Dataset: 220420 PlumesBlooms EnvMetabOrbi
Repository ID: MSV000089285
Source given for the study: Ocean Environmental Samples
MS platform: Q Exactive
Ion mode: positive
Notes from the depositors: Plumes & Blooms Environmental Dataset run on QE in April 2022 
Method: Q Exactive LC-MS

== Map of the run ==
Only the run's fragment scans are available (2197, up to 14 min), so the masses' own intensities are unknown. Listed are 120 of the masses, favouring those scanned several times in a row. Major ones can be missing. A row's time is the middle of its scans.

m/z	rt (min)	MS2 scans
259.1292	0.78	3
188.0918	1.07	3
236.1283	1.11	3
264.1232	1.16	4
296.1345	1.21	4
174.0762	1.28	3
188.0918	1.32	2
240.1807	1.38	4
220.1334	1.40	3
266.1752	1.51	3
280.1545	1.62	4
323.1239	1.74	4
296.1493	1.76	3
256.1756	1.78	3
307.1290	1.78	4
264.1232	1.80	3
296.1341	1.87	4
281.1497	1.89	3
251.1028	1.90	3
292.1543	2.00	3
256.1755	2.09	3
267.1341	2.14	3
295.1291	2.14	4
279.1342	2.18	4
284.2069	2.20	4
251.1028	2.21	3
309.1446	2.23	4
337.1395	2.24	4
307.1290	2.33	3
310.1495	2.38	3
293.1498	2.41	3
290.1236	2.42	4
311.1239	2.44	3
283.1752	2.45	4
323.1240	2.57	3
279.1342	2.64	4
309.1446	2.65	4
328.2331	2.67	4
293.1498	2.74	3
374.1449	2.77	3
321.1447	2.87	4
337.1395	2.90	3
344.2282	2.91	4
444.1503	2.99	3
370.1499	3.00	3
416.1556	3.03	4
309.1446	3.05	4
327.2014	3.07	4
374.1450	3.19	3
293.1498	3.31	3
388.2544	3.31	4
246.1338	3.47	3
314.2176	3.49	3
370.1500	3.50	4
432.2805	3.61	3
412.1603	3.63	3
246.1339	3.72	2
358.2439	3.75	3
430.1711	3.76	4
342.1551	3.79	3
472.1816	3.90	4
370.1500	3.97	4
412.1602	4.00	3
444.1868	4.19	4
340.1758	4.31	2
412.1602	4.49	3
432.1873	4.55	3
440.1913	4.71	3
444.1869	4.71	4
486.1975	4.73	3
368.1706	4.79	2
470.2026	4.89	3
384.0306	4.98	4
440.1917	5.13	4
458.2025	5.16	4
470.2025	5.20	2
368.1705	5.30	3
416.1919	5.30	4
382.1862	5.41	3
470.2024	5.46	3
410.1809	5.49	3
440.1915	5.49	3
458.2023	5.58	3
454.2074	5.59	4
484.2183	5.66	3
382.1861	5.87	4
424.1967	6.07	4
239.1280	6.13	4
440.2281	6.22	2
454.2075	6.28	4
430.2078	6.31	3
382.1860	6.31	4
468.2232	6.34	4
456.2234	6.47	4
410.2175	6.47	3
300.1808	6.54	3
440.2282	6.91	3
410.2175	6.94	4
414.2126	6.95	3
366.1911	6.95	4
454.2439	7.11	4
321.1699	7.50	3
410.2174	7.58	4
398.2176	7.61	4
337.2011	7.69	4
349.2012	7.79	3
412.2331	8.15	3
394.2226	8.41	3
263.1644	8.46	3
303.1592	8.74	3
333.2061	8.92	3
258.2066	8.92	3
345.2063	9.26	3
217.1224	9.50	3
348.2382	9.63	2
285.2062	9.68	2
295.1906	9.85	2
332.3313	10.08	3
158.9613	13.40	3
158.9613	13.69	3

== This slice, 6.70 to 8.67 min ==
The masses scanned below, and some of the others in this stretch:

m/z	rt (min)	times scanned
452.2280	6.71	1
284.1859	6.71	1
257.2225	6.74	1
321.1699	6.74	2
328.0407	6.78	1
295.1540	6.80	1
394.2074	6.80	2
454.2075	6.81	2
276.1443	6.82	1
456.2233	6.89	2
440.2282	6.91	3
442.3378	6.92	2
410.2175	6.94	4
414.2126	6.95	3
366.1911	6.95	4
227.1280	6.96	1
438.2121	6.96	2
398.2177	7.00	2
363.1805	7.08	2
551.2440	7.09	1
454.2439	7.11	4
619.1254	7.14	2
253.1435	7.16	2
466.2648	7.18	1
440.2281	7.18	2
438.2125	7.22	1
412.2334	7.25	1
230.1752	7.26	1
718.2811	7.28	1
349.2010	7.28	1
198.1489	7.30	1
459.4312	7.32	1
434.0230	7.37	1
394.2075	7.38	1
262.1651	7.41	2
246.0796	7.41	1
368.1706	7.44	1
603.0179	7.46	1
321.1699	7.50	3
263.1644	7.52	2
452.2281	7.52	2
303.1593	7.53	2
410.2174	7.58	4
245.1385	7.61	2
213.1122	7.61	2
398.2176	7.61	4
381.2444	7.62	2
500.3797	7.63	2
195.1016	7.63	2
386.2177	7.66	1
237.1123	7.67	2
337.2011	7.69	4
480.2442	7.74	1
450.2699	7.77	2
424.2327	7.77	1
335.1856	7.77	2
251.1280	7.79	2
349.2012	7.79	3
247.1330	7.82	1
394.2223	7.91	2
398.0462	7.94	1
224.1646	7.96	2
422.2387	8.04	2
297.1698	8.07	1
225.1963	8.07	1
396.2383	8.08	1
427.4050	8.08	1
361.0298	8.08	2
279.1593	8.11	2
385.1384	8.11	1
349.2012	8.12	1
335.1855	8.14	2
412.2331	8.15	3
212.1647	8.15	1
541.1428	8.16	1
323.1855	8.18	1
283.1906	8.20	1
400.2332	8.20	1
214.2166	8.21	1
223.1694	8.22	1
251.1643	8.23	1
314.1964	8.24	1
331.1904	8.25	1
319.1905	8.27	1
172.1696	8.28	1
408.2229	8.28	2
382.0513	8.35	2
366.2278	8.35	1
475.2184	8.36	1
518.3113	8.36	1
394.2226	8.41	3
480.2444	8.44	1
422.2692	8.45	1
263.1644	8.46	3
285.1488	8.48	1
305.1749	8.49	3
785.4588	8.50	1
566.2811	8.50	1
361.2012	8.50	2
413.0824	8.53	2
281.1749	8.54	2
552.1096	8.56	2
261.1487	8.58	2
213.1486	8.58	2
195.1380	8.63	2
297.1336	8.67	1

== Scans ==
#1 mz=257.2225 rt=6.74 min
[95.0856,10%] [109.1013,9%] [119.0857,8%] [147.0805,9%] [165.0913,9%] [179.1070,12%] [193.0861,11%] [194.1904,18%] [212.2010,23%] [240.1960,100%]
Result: C14H29N2O2+; most likely C14H28N2O2 as [M+H]+. No structure assigned. Likely class: Fatty Acyls.
Candidates, with the chance of each:
0.44 tetradecanediamide, NC(=O)CCCCCCCCCCCCC(N)=O as [M+H]+
0.07 13-cyanotridecanoic acid, N#CCCCCCCCCCCCCC(=O)O as [M+NH4]+
0.49 none of these
Fragment ions:
m/z 95.0856 C7H11+
m/z 109.1013 C8H13+
m/z 119.0857 C9H11+
m/z 194.1904 C13H24N+ (CH5NO2 lost)
m/z 212.2010 C13H26NO+ (CH3NO lost)
m/z 240.1960 C14H26NO2+ (NH3 lost)

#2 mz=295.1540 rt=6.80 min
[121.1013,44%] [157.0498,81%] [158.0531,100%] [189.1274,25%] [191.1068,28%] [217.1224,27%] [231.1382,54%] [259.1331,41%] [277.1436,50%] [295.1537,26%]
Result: C16H23O5+; most likely C16H22O5 as [M+H]+. No structure assigned.
Fragment ions:
m/z 121.1013 C9H13+
m/z 157.0498 C7H9O4+
m/z 189.1274 C13H17O+
m/z 191.1068 C12H15O2+
m/z 217.1224 C14H17O2+ (C2H6O3 lost)
m/z 231.1382 C15H19O2+ (CH2O2 + H2O lost)
m/z 259.1331 C16H19O3+ (2 H2O lost)
m/z 277.1436 C16H21O4+ (H2O lost)
m/z 295.1537 precursor

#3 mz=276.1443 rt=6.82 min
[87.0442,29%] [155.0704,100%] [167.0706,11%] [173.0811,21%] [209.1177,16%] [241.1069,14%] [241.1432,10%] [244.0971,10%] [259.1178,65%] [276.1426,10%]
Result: Composition C12H22NO6+; not identified further.
Fragment ions:
m/z 87.0442 C4H7O2+
m/z 155.0704 C8H11O3+
m/z 167.0706 C9H11O3+
m/z 173.0811 C8H13O4+
m/z 241.1069 C12H17O5+ (H2O + NH3 lost)
m/z 259.1178 C12H19O6+ (NH3 lost)
m/z 276.1426 precursor

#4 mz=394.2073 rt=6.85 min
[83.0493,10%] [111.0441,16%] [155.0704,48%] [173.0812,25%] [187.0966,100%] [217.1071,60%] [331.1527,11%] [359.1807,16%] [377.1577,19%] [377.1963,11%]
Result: C17H32NO9+; most likely C17H28O9 as [M+NH4]+. No structure assigned. Likely class: Carboxylic acids and derivatives.
Candidates for C17H28O9 [M+NH4]+, with the chance of each:
0.14 COC(=O)CCCCC(=O)OCCOCCOC(=O)CCCCC(=O)O (in silico)
0.86 none of these
Fragment ions:
m/z 83.0493 C5H7O+
m/z 111.0441 C6H7O2+
m/z 155.0704 C8H11O3+
m/z 173.0812 C8H13O4+
m/z 187.0966 C9H15O4+
m/z 217.1071 C10H17O5+

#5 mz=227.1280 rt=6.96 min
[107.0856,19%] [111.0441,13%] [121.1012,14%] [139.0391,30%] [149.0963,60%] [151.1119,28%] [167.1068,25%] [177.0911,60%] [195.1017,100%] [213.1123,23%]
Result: C12H19O4+; most likely C12H18O4 as [M+H]+. No structure assigned.
Fragment ions:
m/z 107.0856 C8H11+
m/z 111.0441 C6H7O2+
m/z 121.1012 C9H13+
m/z 139.0391 C7H7O3+ (C5H12O lost)
m/z 149.0963 C10H13O+ (C2H6O3 lost)
m/z 151.1119 C10H15O+ (C2H4O3 lost)
m/z 167.1068 C10H15O2+ (C2H4O2 lost)
m/z 177.0911 C11H13O2+
m/z 195.1017 C11H15O3+ (CH4O lost)
m/z 213.1123 C11H17O4+ (CH2 lost)

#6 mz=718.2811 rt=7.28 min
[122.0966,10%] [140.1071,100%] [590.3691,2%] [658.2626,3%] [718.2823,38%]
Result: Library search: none. Formula: undetermined. Fragments with one fitting formula: 140.1071 C8H14NO+, 122.0966 C8H12N+.

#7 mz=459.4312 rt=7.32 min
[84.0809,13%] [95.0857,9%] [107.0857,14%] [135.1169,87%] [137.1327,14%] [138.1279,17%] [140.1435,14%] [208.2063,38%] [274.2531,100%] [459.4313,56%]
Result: C30H55N2O+; most likely C30H54N2O as [M+H]+. No structure assigned. Likely class: Prenol lipids.
Fragment ions:
m/z 84.0809 C5H10N+
m/z 95.0857 C7H11+
m/z 107.0857 C8H11+
m/z 135.1169 C10H15+
m/z 137.1327 C10H17+
m/z 138.1279 C9H16N+
m/z 140.1435 C9H18N+
m/z 208.2063 C14H26N+
m/z 274.2531 C19H32N+
m/z 459.4313 precursor

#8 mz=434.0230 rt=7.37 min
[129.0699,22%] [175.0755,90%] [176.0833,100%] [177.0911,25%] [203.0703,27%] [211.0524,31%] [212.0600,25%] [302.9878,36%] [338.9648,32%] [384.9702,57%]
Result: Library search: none. Formula candidates: C17H18Cl2NO6S+ 0.37. Fragments with one fitting formula: 129.0699 C10H9+.

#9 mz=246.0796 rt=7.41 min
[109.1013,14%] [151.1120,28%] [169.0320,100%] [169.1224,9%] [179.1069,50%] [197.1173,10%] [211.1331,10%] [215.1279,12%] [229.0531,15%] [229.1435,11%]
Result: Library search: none. Formula: undetermined. Losses from the precursor: NH3 to 229.0531. Fragments with one fitting formula: 151.1120 C10H15O+, 109.1013 C8H13+.

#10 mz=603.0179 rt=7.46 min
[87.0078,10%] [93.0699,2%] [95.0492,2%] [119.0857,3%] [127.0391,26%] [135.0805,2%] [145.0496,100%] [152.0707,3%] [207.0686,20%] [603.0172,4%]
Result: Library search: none. Formula: undetermined. Fragments with one fitting formula: 145.0496 C6H9O4+, 127.0391 C6H7O3+, 87.0078 C3H3O3+.

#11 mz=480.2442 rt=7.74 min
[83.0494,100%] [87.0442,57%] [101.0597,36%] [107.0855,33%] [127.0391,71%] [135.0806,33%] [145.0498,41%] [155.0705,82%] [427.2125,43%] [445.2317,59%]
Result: Ion formula probably C21H38NO11+.
Fragment ions:
m/z 83.0494 C5H7O+
m/z 87.0442 C4H7O2+
m/z 101.0597 C5H9O2+
m/z 107.0855 C8H11+
m/z 127.0391 C6H7O3+
m/z 135.0806 C9H11O+
m/z 145.0498 C6H9O4+
m/z 155.0705 C8H11O3+
m/z 445.2317 C21H35NO9+•

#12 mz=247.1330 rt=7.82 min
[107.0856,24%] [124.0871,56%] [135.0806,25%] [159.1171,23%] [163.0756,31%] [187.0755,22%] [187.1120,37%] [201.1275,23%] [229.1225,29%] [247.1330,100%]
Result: Composition C15H19O3+; not identified further.
Fragment ions:
m/z 107.0856 C8H11+
m/z 135.0806 C9H11O+
m/z 159.1171 C12H15+ (C3H4O3 lost)
m/z 163.0756 C10H11O2+ (C5H8O lost)
m/z 187.0755 C12H11O2+ (C3H8O lost)
m/z 187.1120 C13H15O+ (C2H4O2 lost)
m/z 201.1275 C14H17O+ (CH2O2 lost)
m/z 229.1225 C15H17O2+ (H2O lost)
m/z 247.1330 precursor

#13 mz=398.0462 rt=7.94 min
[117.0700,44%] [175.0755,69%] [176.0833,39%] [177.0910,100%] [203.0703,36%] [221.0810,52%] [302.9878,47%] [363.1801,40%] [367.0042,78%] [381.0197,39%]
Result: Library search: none. Formula candidates: C17H17ClNO6S+ 0.22. Losses from the precursor: NH3 to 381.0197, CH5N to 367.0042. Fragments with one fitting formula: 117.0700 C9H9+.

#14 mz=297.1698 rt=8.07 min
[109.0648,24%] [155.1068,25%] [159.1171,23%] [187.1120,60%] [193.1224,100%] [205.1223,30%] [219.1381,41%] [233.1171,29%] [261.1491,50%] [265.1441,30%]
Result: C16H25O5+; most likely C16H24O5 as [M+H]+. No structure assigned.
Fragment ions:
m/z 109.0648 C7H9O+
m/z 155.1068 C9H15O2+
m/z 159.1171 C12H15+
m/z 187.1120 C13H15O+
m/z 193.1224 C12H17O2+
m/z 205.1223 C13H17O2+ (C3H8O3 lost)
m/z 219.1381 C14H19O2+ (C2H6O3 lost)
m/z 233.1171 C14H17O3+
m/z 261.1491 C16H21O3+ (2 H2O lost)
m/z 265.1441 C15H21O4+ (CH4O lost)

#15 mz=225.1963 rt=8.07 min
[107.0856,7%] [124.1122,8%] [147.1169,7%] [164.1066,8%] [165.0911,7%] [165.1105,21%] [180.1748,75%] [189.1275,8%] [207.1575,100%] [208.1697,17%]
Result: Composition C13H25N2O+; not identified further.

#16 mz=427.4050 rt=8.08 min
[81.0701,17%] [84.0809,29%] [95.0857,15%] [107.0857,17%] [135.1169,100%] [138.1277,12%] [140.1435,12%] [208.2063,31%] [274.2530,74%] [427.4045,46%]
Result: C29H51N2+; most likely C29H50N2 as [M+H]+. No structure assigned.
Fragment ions:
m/z 81.0701 C6H9+
m/z 84.0809 C5H10N+
m/z 95.0857 C7H11+
m/z 107.0857 C8H11+
m/z 135.1169 C10H15+
m/z 138.1277 C9H16N+
m/z 140.1435 C9H18N+
m/z 208.2063 C14H26N+
m/z 274.2530 C19H32N+
m/z 427.4045 precursor

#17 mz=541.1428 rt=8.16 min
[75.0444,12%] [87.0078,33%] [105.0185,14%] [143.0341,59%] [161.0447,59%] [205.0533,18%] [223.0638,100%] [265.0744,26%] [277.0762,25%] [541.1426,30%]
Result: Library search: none. Formula candidates: C30H25N2O6S+ 0.45. Fragments with one fitting formula: 161.0447 C6H9O5+, 143.0341 C6H7O4+, 105.0185 C3H5O4+, 87.0078 C3H3O3+, 75.0444 C3H7O2+.

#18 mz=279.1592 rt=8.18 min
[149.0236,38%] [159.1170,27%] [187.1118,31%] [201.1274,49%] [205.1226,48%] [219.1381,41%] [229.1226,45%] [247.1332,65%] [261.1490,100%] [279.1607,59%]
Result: Composition C16H23O4+; not identified further.
Fragment ions:
m/z 149.0236 C8H5O3+
m/z 159.1170 C12H15+
m/z 187.1118 C13H15O+ (C3H8O3 lost)
m/z 201.1274 C14H17O+ (C2H6O3 lost)
m/z 205.1226 C13H17O2+ (C3H6O2 lost)
m/z 219.1381 C14H19O2+ (C2H4O2 lost)
m/z 229.1226 C15H17O2+
m/z 247.1332 C15H19O3+ (CH4O lost)
m/z 261.1490 C16H21O3+ (H2O lost)
m/z 279.1607 precursor

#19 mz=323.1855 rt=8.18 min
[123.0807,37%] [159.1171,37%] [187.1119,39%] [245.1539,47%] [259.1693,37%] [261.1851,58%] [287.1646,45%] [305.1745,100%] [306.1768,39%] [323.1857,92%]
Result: C18H27O5+; most likely C18H26O5 as [M+H]+. No structure assigned.
Candidates for C18H26O5 [M+H]+, with the chance of each:
0.19 CC=CCC1C(=O)OC2OC3(C)CCC4C(C)CCC1C24OO3
0.81 none of these
Fragment ions:
m/z 123.0807 C8H11O+
m/z 159.1171 C12H15+
m/z 187.1119 C13H15O+
m/z 245.1539 C16H21O2+ (C2H6O3 lost)
m/z 259.1693 C17H23O2+ (CH2O2 + H2O lost)
m/z 261.1851 C17H25O2+ (CH2O3 lost)
m/z 287.1646 C18H23O3+ (2 H2O lost)
m/z 305.1745 C18H25O4+ (H2O lost)
m/z 323.1857 precursor

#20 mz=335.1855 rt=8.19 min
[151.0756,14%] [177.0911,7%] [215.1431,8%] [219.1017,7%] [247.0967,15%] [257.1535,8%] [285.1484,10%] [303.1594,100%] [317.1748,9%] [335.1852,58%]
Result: Composition C19H27O5+; not identified further.
Fragment ions:
m/z 151.0756 C9H11O2+
m/z 177.0911 C11H13O2+
m/z 215.1431 C15H19O+
m/z 219.1017 C13H15O3+
m/z 247.0967 C14H15O4+ (C5H12O lost)
m/z 257.1535 C17H21O2+ (C2H6O3 lost)
m/z 285.1484 C18H21O3+
m/z 303.1594 C18H23O4+ (CH4O lost)
m/z 317.1748 C19H25O4+ (H2O lost)
m/z 335.1852 precursor

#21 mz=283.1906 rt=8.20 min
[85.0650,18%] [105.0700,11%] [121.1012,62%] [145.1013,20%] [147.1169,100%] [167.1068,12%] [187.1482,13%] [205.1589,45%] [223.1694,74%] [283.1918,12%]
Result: C16H27O4+; most likely C16H26O4 as [M+H]+. No structure assigned.
Fragment ions:
m/z 85.0650 C5H9O+
m/z 105.0700 C8H9+
m/z 121.1012 C9H13+
m/z 145.1013 C11H13+
m/z 147.1169 C11H15+
m/z 167.1068 C10H15O2+
m/z 187.1482 C14H19+
m/z 205.1589 C14H21O+ (C2H6O3 lost)
m/z 223.1694 C14H23O2+ (C2H4O2 lost)
m/z 283.1918 precursor

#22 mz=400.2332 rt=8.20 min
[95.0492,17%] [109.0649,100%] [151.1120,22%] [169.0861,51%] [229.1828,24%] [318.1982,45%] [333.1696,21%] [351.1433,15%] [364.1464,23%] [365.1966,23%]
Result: Ion formula probably C20H34NO7+.
Fragment ions:
m/z 95.0492 C6H7O+
m/z 109.0649 C7H9O+
m/z 151.1120 C10H15O+
m/z 169.0861 C9H13O3+
m/z 229.1828 C16H23N+•
m/z 333.1696 C19H25O5+
m/z 365.1966 C20H29O6+ (H2O + NH3 lost)

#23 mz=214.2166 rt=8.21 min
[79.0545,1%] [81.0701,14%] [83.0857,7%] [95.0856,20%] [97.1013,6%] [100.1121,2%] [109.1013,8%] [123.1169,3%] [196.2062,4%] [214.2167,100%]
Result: C13H28NO+; most likely C13H27NO as [M+H]+. No structure assigned.
Candidates for C13H27NO [M+H]+, with the chance of each:
0.23 2-aminotridec-4-en-1-ol, CCCCCCCCC=CCC(N)CO
0.13 13-aminotridecan-2-one, CC(=O)CCCCCCCCCCCN
0.08 11-(oxiran-2-yl)undecan-1-amine, NCCCCCCCCCCCC1CO1
0.56 none of these
Fragment ions:
m/z 79.0545 C6H7+
m/z 81.0701 C6H9+
m/z 83.0857 C6H11+
m/z 95.0856 C7H11+
m/z 97.1013 C7H13+
m/z 100.1121 C6H14N+
m/z 109.1013 C8H13+
m/z 196.2062 C13H26N+ (H2O lost)
m/z 214.2167 precursor

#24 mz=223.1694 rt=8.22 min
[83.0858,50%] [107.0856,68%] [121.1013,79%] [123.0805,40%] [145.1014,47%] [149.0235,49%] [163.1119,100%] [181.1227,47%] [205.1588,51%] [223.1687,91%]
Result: Composition C14H23O2+; not identified further.
Fragment ions:
m/z 83.0858 C6H11+
m/z 107.0856 C8H11+
m/z 121.1013 C9H13+
m/z 123.0805 C8H11O+
m/z 145.1014 C11H13+
m/z 163.1119 C11H15O+ (C3H8O lost)
m/z 181.1227 C11H17O2+ (C3H6 lost)
m/z 205.1588 C14H21O+ (H2O lost)
m/z 223.1687 precursor

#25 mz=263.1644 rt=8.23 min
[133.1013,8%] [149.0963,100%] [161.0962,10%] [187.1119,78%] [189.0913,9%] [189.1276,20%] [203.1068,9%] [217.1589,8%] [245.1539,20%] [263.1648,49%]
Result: Composition C16H23O3+; not identified further.
Fragment ions:
m/z 133.1013 C10H13+
m/z 149.0963 C10H13O+
m/z 161.0962 C11H13O+
m/z 187.1119 C13H15O+ (C3H8O2 lost)
m/z 189.0913 C12H13O2+ (C4H10O lost)
m/z 189.1276 C13H17O+ (C3H6O2 lost)
m/z 203.1068 C13H15O2+ (C3H8O lost)
m/z 217.1589 C15H21O+ (CH2O2 lost)
m/z 245.1539 C16H21O2+ (H2O lost)
m/z 263.1648 precursor

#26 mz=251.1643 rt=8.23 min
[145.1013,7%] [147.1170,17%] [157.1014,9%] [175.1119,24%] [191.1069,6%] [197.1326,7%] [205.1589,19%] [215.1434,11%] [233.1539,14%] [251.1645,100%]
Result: C15H23O3+; most likely C15H22O3 as [M+H]+. No structure assigned.
Fragment ions:
m/z 145.1013 C11H13+
m/z 147.1170 C11H15+
m/z 157.1014 C12H13+
m/z 175.1119 C12H15O+ (C3H8O2 lost)
m/z 191.1069 C12H15O2+ (C3H8O lost)
m/z 197.1326 C15H17+ (3 H2O lost)
m/z 205.1589 C14H21O+ (CH2O2 lost)
m/z 215.1434 C15H19O+ (2 H2O lost)
m/z 233.1539 C15H21O2+ (H2O lost)
m/z 251.1645 precursor

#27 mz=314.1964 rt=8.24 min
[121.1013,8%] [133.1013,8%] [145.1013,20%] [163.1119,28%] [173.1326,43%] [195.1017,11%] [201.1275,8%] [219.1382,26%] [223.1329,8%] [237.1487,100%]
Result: Composition C16H28NO5+; not identified further.
Fragment ions:
m/z 121.1013 C9H13+
m/z 133.1013 C10H13+
m/z 145.1013 C11H13+
m/z 163.1119 C11H15O+
m/z 173.1326 C13H17+
m/z 195.1017 C11H15O3+
m/z 201.1275 C14H17O+
m/z 219.1382 C14H19O2+
m/z 223.1329 C13H19O3+ (C3H9NO2 lost)
m/z 237.1487 C14H21O3+ (C2H7NO2 lost)

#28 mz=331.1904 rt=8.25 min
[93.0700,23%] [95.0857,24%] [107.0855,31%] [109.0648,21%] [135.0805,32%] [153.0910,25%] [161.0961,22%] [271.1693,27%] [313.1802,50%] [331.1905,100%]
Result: Composition C20H27O4+; not identified further.
Fragment ions:
m/z 93.0700 C7H9+
m/z 95.0857 C7H11+
m/z 107.0855 C8H11+
m/z 109.0648 C7H9O+
m/z 135.0805 C9H11O+
m/z 153.0910 C9H13O2+
m/z 161.0961 C11H13O+
m/z 271.1693 C18H23O2+ (C2H4O2 lost)
m/z 313.1802 C20H25O3+ (H2O lost)
m/z 331.1905 precursor

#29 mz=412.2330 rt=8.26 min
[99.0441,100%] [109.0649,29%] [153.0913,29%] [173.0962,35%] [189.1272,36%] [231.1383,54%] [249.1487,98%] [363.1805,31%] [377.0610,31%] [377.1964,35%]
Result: C21H34NO7+; most likely C21H30O7 as [M+NH4]+. No structure assigned.
Fragment ions:
m/z 99.0441 C5H7O2+
m/z 109.0649 C7H9O+
m/z 153.0913 C9H13O2+
m/z 173.0962 C12H13O+
m/z 189.1272 C13H17O+
m/z 231.1383 C15H19O2+
m/z 249.1487 C15H21O3+
m/z 363.1805 C20H27O6+
m/z 377.1964 C21H29O6+ (H2O + NH3 lost)

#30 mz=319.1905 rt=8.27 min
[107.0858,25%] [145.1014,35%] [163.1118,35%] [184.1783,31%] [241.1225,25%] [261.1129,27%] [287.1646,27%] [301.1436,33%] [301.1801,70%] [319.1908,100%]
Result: Composition C19H27O4+; not identified further.
Fragment ions:
m/z 107.0858 C8H11+
m/z 145.1014 C11H13+
m/z 163.1118 C11H15O+
m/z 241.1225 C16H17O2+
m/z 261.1129 C15H17O4+ (C4H10 lost)
m/z 287.1646 C18H23O3+ (CH4O lost)
m/z 301.1801 C19H25O3+ (H2O lost)
m/z 319.1908 precursor

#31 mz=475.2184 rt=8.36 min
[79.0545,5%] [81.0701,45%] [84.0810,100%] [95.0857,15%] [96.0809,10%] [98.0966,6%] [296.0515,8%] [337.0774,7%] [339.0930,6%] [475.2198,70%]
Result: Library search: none. Formula candidates: C23H31N4O7+ 0.11. Fragments with one fitting formula: 98.0966 C6H12N+, 96.0809 C6H10N+, 95.0857 C7H11+, 84.0810 C5H10N+, 81.0701 C6H9+. Commonly read as 84.0810 (lysine or pipecolate immonium), though other structures fit.

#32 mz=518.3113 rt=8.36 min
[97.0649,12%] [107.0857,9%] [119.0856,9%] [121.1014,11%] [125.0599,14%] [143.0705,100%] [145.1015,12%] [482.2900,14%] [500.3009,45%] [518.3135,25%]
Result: Composition C29H44NO7+; not identified further.
Candidates for C29H43NO7 [M+H]+, with the chance of each:
0.08 CC(=O)CC1CC2(CO2)CC(C=CC(C)=CCC2OC(C)C(NC(=O)C=CC(C)OC(C)=O)CC2C)O1
0.05 CC(=O)CC1CC2(CO2)C(O)C(C=CC(C)=CCC2OC(C)C(NC(=O)C=CC(C)C(C)=O)CC2C)O1 (in silico)
0.87 none of these
Fragment ions:
m/z 97.0649 C6H9O+
m/z 107.0857 C8H11+
m/z 119.0856 C9H11+
m/z 121.1014 C9H13+
m/z 125.0599 C7H9O2+
m/z 143.0705 C7H11O3+
m/z 145.1015 C11H13+
m/z 482.2900 C29H40NO5+ (2 H2O lost)
m/z 500.3009 C29H42NO6+ (H2O lost)
m/z 518.3135 precursor

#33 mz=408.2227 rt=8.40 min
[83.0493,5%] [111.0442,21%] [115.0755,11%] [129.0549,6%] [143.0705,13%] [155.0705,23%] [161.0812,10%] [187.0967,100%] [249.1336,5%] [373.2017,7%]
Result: C18H34NO9+; most likely C18H30O9 as [M+NH4]+. No structure assigned. Likely class: Carboxylic acids and derivatives.
Candidates for C18H30O9 [M+NH4]+, with the chance of each:
0.16 COC(=O)CCCCC(=O)OCCOCCOC(=O)CCCCC(=O)OC (in silico)
0.05 CCCC(C(=O)OC)C(=O)OCCOCCOC(=O)C(CCC)C(=O)OC
0.05 COC(=O)C(C(=O)OCCOCCOC(=O)C(C(=O)OC)C(C)C)C(C)C
0.74 none of these
Fragment ions:
m/z 83.0493 C5H7O+
m/z 111.0442 C6H7O2+
m/z 115.0755 C6H11O2+
m/z 129.0549 C6H9O3+
m/z 143.0705 C7H11O3+
m/z 155.0705 C8H11O3+
m/z 161.0812 C7H13O4+
m/z 187.0967 C9H15O4+
m/z 249.1336 C11H21O6+

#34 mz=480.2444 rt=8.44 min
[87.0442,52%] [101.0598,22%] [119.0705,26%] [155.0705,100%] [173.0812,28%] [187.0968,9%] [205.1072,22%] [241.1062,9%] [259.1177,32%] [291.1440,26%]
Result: C21H38NO11+; most likely C21H34O11 as [M+NH4]+. No structure assigned. Likely class: Carboxylic acids and derivatives.
Candidates for C21H34O11 [M+NH4]+, with the chance of each:
0.18 COC(=O)CC(C)OC(=O)CC(C)OC(=O)CC(C)OC(=O)CC(C)OC(=O)CC(C)O (in silico)
0.82 none of these
Fragment ions:
m/z 87.0442 C4H7O2+
m/z 101.0598 C5H9O2+
m/z 119.0705 C5H11O3+
m/z 155.0705 C8H11O3+
m/z 173.0812 C8H13O4+
m/z 187.0968 C9H15O4+
m/z 205.1072 C9H17O5+
m/z 241.1062 C12H17O5+
m/z 259.1177 C12H19O6+
m/z 291.1440 C13H23O7+

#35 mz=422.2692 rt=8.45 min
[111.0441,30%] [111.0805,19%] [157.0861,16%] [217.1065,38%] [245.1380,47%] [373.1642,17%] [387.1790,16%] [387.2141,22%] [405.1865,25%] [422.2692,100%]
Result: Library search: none. Formula: undetermined. Fragments with one fitting formula: 157.0861 C8H13O3+, 111.0805 C7H11O+, 111.0441 C6H7O2+.

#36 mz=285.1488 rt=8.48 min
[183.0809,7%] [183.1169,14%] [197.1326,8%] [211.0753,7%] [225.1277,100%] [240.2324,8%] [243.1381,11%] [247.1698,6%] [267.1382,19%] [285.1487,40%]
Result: Composition C18H21O3+; not identified further.
Fragment ions:
m/z 183.0809 C13H11O+
m/z 183.1169 C14H15+
m/z 197.1326 C15H17+ (C3H4O3 lost)
m/z 211.0753 C14H11O2+ (C4H10O lost)
m/z 225.1277 C16H17O+ (C2H4O2 lost)
m/z 243.1381 C16H19O2+ (C2H2O lost)
m/z 267.1382 C18H19O2+ (H2O lost)
m/z 285.1487 precursor

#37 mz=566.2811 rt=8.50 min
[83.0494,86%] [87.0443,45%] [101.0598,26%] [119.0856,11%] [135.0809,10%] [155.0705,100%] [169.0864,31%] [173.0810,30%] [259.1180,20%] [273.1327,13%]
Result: C25H44NO13+; most likely C25H40O13 as [M+NH4]+. No structure assigned. Likely class: Carboxylic acids and derivatives.
Fragment ions:
m/z 83.0494 C5H7O+
m/z 87.0443 C4H7O2+
m/z 101.0598 C5H9O2+
m/z 119.0856 C9H11+
m/z 135.0809 C9H11O+
m/z 155.0705 C8H11O3+
m/z 169.0864 C9H13O3+
m/z 173.0810 C8H13O4+
m/z 259.1180 C12H19O6+
m/z 273.1327 C13H21O6+

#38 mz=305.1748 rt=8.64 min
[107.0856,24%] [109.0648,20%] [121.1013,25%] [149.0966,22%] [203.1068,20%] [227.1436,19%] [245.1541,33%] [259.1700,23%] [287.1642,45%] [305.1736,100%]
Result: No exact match. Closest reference: parthenolide, C=C1C(=O)OC2C1CCC(C)=CCCC1(C)OC21 ([M+H]+ 249.1485), shifted by +56.0262 (+C3H4O). Formula C18H24O4, [M+H]+. The link is tentative.
Fragment ions:
m/z 107.0856 C8H11+
m/z 109.0648 C7H9O+
m/z 121.1013 C9H13+
m/z 149.0966 C10H13O+
m/z 203.1068 C13H15O2+
m/z 227.1436 C16H19O+ (C2H6O3 lost)
m/z 245.1541 C16H21O2+ (C2H4O2 lost)
m/z 259.1700 C17H23O2+ (CH2O2 lost)
m/z 287.1642 C18H23O3+ (H2O lost)
m/z 305.1736 precursor

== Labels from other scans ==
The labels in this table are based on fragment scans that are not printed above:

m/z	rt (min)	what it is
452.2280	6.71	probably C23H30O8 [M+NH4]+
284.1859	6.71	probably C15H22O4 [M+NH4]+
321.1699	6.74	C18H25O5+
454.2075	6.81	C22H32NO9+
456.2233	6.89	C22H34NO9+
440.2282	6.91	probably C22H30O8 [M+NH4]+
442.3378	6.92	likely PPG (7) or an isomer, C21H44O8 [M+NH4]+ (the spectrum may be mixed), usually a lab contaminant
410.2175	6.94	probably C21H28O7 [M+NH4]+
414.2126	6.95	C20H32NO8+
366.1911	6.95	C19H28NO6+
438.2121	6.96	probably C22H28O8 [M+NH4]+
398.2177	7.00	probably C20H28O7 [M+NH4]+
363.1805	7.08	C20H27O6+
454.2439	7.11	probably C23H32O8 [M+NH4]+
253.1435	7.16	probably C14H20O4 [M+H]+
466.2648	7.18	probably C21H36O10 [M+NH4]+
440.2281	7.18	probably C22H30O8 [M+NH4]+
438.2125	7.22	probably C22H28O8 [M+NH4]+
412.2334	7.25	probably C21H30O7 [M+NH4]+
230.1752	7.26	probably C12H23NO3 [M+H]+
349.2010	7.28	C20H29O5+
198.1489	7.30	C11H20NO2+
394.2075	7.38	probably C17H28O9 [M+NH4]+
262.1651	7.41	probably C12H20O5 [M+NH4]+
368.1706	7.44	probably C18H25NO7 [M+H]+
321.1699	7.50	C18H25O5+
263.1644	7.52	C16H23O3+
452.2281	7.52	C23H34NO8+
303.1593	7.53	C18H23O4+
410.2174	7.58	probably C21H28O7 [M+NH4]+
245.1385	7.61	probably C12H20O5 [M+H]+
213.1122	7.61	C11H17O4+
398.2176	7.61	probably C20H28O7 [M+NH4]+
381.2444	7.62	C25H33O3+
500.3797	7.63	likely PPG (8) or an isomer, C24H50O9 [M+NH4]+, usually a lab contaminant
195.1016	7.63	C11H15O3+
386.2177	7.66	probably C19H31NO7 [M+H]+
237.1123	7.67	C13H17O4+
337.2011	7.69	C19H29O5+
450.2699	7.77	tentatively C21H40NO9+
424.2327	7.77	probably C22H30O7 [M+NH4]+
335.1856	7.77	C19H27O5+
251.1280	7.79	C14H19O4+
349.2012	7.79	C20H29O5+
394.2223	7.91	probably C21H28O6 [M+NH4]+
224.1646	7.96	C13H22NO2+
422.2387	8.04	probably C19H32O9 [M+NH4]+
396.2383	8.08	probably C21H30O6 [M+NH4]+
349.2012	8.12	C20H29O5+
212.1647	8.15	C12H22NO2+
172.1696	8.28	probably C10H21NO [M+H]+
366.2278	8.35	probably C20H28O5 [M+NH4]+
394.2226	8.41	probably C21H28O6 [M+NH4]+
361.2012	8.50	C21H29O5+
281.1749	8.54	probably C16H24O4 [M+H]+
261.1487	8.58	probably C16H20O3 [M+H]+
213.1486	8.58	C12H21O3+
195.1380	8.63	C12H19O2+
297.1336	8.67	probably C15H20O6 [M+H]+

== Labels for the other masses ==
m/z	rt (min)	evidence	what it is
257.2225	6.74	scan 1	probably C14H28N2O2 [M+H]+
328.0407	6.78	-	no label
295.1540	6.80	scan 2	probably C16H22O5 [M+H]+
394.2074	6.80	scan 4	probably C17H28O9 [M+NH4]+
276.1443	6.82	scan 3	C12H22NO6+
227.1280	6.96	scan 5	probably C12H18O4 [M+H]+
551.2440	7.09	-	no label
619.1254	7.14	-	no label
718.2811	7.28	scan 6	no label
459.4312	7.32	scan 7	probably C30H54N2O [M+H]+
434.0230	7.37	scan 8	no label
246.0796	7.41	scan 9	no label
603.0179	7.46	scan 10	no label
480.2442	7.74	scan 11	tentatively C21H38NO11+
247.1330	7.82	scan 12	C15H19O3+
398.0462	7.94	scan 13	no label
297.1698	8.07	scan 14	probably C16H24O5 [M+H]+
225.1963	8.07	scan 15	probably C13H25N2O+
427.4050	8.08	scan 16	probably C29H50N2 [M+H]+
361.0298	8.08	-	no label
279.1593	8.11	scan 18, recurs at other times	C16H23O4+ (perhaps background, or a peak's tail)
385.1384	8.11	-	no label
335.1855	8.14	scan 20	C19H27O5+
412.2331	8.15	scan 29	probably C21H30O7 [M+NH4]+
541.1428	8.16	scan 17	no label
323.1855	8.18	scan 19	probably C18H26O5 [M+H]+
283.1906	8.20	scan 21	probably C16H26O4 [M+H]+
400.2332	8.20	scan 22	tentatively C20H34NO7+
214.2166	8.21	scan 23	probably C13H27NO [M+H]+
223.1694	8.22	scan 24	C14H23O2+
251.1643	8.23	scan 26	probably C15H22O3 [M+H]+
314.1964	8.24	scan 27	C16H28NO5+
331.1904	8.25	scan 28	C20H27O4+
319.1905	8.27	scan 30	C19H27O4+
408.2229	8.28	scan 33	probably C18H30O9 [M+NH4]+
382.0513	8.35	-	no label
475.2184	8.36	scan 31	no label
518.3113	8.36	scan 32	C29H44NO7+
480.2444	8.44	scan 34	probably C21H34O11 [M+NH4]+
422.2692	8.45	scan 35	no label
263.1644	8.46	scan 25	C16H23O3+
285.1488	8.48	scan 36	C18H21O3+
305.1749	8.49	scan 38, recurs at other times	probably C18H24O4 [M+H]+ (perhaps background, or a peak's tail)
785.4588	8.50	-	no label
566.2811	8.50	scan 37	probably C25H40O13 [M+NH4]+
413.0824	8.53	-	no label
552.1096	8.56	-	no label